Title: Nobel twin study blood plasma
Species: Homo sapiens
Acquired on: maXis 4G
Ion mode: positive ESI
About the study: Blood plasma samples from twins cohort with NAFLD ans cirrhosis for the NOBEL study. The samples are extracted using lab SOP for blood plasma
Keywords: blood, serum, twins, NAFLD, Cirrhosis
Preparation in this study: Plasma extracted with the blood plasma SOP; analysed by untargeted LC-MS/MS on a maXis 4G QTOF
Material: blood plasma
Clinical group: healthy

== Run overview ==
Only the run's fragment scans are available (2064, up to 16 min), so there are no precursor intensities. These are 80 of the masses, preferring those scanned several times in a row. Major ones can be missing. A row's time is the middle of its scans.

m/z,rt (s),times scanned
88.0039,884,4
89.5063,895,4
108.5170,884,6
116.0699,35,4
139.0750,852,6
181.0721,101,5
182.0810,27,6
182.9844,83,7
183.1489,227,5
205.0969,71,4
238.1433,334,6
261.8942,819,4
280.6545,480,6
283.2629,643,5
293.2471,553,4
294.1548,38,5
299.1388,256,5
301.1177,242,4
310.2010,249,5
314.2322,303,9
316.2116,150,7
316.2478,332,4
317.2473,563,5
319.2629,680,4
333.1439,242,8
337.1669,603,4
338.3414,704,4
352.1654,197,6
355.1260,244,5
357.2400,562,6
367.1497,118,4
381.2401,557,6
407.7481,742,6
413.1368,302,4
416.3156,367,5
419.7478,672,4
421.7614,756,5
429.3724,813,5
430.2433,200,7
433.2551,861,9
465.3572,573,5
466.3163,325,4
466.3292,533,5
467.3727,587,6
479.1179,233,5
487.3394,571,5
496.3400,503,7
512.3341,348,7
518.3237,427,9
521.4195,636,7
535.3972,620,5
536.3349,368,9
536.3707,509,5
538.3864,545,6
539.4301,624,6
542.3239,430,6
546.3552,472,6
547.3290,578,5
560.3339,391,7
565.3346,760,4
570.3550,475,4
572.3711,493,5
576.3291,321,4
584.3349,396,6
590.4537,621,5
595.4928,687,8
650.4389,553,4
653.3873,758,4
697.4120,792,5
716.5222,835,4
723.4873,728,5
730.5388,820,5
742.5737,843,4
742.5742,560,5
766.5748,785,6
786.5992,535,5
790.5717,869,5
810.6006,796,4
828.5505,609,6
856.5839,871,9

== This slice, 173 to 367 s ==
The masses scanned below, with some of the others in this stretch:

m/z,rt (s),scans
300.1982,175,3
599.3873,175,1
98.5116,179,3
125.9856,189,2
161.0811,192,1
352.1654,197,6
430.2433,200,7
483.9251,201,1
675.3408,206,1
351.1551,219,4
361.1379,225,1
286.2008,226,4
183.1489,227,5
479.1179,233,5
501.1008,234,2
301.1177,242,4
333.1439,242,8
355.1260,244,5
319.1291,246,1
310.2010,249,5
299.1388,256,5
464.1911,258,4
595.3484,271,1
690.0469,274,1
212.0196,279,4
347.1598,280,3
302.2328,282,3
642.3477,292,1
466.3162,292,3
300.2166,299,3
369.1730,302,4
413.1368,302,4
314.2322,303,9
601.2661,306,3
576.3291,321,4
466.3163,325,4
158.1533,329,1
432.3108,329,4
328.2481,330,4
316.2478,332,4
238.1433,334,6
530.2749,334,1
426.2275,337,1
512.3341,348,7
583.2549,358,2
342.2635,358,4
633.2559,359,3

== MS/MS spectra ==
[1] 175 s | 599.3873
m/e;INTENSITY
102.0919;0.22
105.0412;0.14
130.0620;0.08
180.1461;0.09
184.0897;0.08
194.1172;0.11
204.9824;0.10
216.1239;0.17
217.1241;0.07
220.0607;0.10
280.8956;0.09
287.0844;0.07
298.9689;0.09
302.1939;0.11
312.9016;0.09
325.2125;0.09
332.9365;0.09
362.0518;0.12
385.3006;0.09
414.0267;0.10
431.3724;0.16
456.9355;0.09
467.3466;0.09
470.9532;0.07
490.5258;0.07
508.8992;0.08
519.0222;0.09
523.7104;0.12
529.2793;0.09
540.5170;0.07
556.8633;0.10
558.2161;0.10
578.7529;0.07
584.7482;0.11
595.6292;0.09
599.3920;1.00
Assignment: Precursor loses C5H8O4 to 467.3466.

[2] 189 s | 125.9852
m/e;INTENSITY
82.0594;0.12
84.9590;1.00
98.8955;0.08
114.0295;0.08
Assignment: Likely inorganic or metal-containing ion.

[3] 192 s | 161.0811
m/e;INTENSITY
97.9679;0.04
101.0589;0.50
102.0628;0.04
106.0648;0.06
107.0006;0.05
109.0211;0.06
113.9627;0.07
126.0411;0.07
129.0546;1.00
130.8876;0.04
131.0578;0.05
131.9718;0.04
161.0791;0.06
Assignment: Ion C7H13O4+, likely [M+H]+ of C7H12O4; structure open. A better scan would help confirm this.
Possible structures for C7H12O4 [M+H]+ (probability): 34% Dimethyl glutarate, COC(=O)CCCC(=O)OC; 4% Methyl hexanedioate, COC(=O)CCCCC(=O)O; 3% dimethyl 2-methylbutanedioate, COC(=O)CC(C)C(=O)OC; 59% other
Peak formulas, by exact mass: 101.0589 = C5H9O2+ (C2H4O2 lost); 129.0546 = C6H9O3+ (CH4O lost); 161.0791 = precursor

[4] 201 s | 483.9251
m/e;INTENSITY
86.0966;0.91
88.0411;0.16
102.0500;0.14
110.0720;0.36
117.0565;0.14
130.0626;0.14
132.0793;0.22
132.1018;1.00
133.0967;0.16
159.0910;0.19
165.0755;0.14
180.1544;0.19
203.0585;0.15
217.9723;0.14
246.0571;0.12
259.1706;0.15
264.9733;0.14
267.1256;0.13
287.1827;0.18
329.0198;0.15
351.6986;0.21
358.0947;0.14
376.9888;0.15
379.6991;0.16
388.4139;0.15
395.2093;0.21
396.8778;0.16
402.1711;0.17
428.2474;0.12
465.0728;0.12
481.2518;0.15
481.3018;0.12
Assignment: Small ions: 159.0910 C10H11N2+, 133.0967 C5H13N2O2+, 132.1018 C6H14NO2+, 86.0966 C5H12N+.

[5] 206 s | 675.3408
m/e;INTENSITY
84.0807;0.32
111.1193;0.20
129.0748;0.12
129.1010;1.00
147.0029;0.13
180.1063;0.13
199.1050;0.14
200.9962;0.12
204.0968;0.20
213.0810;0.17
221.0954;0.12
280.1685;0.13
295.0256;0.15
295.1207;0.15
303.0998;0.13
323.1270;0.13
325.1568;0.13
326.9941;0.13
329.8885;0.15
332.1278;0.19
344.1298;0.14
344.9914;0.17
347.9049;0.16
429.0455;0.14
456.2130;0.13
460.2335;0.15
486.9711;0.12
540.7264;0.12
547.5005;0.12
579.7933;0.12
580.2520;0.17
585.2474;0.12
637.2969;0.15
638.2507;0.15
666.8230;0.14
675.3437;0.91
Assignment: Small ions: 84.0807 C5H10N+.

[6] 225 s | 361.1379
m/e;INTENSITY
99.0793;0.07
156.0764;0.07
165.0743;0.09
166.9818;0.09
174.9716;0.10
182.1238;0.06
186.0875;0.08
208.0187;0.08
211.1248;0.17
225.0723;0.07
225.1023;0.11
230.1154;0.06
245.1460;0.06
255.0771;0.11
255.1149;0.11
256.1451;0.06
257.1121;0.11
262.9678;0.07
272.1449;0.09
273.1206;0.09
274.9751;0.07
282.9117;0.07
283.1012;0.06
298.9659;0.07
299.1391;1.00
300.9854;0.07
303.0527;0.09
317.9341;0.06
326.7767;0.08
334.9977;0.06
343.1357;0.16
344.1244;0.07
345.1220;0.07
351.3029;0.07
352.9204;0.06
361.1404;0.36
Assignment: Tentative composition C18H21N2O6+. A better scan would help confirm this.
Peak formulas, by exact mass: 99.0793 = C6H11O+; 165.0743 = C6H13O5+; 225.1023 = C14H13N2O+; 257.1121 = C11H17N2O5+; 299.1391 = C17H19N2O3+ (CH2O3 lost); 361.1404 = precursor

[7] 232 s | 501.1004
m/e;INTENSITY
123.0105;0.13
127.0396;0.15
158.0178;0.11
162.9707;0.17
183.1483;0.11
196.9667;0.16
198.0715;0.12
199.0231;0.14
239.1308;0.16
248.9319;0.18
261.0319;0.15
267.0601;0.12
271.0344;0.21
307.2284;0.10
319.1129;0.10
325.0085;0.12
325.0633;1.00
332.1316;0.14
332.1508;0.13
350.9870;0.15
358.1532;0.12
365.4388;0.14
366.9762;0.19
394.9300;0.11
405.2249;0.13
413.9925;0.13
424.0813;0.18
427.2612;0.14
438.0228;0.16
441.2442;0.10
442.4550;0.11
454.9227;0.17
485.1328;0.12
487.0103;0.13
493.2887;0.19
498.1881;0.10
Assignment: Tentative composition C22H22NaO12+. A better scan would help confirm this. Much of the strong signal is not assigned to this ion.

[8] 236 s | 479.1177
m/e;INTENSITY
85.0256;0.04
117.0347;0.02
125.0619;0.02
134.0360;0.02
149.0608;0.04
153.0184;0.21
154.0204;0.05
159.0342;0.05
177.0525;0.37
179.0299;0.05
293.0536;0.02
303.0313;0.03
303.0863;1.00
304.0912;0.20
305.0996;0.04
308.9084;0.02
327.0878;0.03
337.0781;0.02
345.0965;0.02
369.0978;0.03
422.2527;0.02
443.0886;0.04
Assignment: Tentative composition C22H23O12+. A better scan would help confirm this.
Peak formulas, by exact mass: 153.0184 = C7H5O4+; 303.0863 = C16H15O6+

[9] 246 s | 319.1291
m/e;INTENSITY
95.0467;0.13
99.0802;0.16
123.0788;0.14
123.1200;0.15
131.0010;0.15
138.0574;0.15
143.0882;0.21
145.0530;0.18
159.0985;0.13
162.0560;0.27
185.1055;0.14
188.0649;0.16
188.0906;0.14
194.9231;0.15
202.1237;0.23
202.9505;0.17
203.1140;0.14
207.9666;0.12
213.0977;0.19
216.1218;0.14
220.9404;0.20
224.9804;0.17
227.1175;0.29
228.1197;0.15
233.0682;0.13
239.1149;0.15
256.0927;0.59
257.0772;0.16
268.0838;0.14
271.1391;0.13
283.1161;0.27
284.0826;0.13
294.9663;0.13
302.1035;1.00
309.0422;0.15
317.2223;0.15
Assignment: Tentative composition C16H19N2O5+. A better scan would help confirm this. Much of the strong signal is not assigned to this ion.

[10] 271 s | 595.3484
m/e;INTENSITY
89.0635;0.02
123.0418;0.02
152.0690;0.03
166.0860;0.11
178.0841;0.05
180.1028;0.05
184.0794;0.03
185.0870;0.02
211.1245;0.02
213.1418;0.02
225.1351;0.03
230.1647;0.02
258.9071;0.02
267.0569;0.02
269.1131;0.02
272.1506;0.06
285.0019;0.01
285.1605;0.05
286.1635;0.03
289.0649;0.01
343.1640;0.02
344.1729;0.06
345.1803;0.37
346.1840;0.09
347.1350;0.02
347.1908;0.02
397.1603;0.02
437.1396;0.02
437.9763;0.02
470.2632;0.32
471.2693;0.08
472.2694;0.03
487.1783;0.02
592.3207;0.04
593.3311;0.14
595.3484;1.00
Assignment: Ion C33H47N4O6+, likely [M+H]+ of C33H46N4O6; structure open. Class: Tetrapyrroles and derivatives.
Peak formulas, by exact mass: 166.0860 = C9H12NO2+; 178.0841 = C8H10N4O+•; 230.1647 = C14H20N3+; 269.1131 = C12H17N2O5+; 272.1506 = C16H20N2O2+•; 286.1635 = C14H24NO5+; 343.1640 = C19H23N2O4+; 344.1729 = C19H24N2O4+•; 345.1803 = C19H25N2O4+; 347.1350 = C16H19N4O5+; 347.1908 = C14H27N4O6+; 470.2632 = C26H36N3O5+; 595.3484 = precursor

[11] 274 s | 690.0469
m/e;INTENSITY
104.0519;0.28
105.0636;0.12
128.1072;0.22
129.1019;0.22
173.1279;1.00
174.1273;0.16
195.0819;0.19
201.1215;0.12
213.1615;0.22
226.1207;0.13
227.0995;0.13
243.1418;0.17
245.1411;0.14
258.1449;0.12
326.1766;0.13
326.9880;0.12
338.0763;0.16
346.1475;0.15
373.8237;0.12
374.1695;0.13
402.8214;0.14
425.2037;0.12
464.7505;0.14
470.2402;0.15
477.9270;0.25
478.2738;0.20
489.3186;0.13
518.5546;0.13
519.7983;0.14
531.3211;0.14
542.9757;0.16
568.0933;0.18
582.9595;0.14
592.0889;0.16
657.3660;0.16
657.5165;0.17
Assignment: Small ions: 174.1273 C12H16N+, 173.1279 C8H17N2O2+, 129.1019 C6H13N2O+, 128.1072 C7H14NO+.

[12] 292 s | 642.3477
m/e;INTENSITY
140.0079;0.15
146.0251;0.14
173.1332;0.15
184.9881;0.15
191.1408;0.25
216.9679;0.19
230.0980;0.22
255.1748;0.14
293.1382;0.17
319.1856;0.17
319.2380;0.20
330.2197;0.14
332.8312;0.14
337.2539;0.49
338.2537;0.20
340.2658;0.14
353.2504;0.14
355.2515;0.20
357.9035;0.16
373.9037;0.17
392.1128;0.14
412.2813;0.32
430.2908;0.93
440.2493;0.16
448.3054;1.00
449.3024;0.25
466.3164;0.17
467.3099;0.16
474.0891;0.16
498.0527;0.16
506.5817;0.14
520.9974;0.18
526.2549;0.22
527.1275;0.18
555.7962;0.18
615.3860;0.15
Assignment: Tentative composition C32H52NO12+.

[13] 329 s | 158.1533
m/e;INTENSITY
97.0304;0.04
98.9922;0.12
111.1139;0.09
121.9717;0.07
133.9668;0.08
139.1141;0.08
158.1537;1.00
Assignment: Tentative composition C9H20NO+. A better scan would help confirm this.

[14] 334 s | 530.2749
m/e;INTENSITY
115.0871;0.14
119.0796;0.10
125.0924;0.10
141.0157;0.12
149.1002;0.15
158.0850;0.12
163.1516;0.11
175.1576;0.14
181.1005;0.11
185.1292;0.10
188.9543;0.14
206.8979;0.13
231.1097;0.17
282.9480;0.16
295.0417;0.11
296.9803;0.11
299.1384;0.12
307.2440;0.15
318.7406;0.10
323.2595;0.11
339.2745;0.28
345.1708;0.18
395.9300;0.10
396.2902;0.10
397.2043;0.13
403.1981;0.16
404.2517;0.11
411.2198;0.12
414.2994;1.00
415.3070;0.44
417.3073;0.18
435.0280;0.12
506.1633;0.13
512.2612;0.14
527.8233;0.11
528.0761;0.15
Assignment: Tentative composition C26H44NO8S+. A better scan would help confirm this.

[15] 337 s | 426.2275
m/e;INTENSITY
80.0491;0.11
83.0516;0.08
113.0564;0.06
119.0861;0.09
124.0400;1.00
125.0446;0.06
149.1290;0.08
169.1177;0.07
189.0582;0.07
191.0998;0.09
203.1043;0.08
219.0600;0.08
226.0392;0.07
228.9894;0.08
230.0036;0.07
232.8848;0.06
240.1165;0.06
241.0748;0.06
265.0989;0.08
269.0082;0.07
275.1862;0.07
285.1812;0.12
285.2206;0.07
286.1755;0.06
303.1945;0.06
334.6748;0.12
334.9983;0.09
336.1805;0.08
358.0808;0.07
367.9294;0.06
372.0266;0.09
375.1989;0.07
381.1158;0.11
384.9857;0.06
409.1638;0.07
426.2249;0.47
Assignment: Composition C25H32NO5+; not identified further. A better scan would help confirm this.

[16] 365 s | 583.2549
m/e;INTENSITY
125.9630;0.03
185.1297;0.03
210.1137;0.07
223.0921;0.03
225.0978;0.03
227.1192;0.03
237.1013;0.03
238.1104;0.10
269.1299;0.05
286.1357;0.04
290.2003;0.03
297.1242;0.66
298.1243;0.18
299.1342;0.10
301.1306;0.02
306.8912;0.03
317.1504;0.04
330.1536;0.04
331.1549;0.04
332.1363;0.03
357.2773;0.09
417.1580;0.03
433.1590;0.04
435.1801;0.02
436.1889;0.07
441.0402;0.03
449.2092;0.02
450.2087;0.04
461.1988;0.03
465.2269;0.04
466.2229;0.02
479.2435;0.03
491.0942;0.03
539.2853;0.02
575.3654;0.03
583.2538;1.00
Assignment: Ion C33H35N4O6+, likely [M+H]+ of C33H34N4O6; structure open. Class: Tetrapyrroles and derivatives.
Possible structures for C33H34N4O6 [M+H]+ (probability): 11% C=CC1=C(C)C(=O)NC1=Cc1[nH]c(Cc2[nH]c3c(c2CCC(=O)O)C(C)C2=C(C=C)C(=O)NC2=C3)c(CCC(=O)O)c1C; 89% other
Peak formulas, by exact mass: 210.1137 = C14H14N2+•; 223.0921 = C7H15N2O6+; 225.0978 = C9H13N4O3+; 238.1104 = C15H14N2O+•; 297.1242 = C20H15N3+•; 299.1342 = C12H19N4O5+; 331.1549 = C20H19N4O+; 417.1580 = C28H21N2O2+; 436.1889 = C29H26NO3+; 583.2538 = precursor

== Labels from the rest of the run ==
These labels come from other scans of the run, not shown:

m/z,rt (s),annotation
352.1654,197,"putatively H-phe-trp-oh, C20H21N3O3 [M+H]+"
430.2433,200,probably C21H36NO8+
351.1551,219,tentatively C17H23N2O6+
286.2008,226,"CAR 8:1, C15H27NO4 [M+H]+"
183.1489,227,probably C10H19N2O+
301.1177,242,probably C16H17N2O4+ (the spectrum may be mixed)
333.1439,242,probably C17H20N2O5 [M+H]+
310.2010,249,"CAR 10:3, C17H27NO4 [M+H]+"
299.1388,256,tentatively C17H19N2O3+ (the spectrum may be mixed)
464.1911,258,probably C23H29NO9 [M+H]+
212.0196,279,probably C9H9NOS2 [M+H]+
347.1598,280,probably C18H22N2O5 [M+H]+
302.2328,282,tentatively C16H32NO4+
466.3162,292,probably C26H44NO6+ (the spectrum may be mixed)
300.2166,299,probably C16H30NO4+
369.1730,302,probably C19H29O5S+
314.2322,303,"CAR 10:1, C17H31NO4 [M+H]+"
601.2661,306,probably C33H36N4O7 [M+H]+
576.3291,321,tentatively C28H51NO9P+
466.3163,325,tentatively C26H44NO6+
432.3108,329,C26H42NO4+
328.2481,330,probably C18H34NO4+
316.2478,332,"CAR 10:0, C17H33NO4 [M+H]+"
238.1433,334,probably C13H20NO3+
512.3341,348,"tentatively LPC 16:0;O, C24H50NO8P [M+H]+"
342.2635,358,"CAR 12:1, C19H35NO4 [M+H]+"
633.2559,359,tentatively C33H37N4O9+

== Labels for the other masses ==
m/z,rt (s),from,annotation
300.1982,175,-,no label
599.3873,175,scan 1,no label
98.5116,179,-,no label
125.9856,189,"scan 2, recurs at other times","probably an inorganic or metal-containing ion (perhaps background, or a peak's tail)"
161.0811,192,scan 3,probably C7H12O4 [M+H]+
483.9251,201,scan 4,no label
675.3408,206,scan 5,no label
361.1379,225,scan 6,tentatively C18H21N2O6+
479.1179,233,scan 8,tentatively C22H23O12+
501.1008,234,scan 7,tentatively C22H22NaO12+ (the spectrum may be mixed)
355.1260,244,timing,probably [M+Na]+ of the molecule that gives 333.1439 (C17H20N2O5)
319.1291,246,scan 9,tentatively C16H19N2O5+ (the spectrum may be mixed)
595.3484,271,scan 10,probably C33H46N4O6 [M+H]+
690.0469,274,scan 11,no label
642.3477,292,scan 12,tentatively C32H52NO12+
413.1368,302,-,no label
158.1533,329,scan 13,tentatively C9H20NO+
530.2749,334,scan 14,tentatively C26H44NO8S+
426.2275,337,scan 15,probably C25H32NO5+
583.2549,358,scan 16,probably C33H34N4O6 [M+H]+

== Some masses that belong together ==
- At 242 s, 2 masses probably come from one molecule, C17H20N2O5: 333.1439 [M+H]+ and 355.1260 [M+Na]+.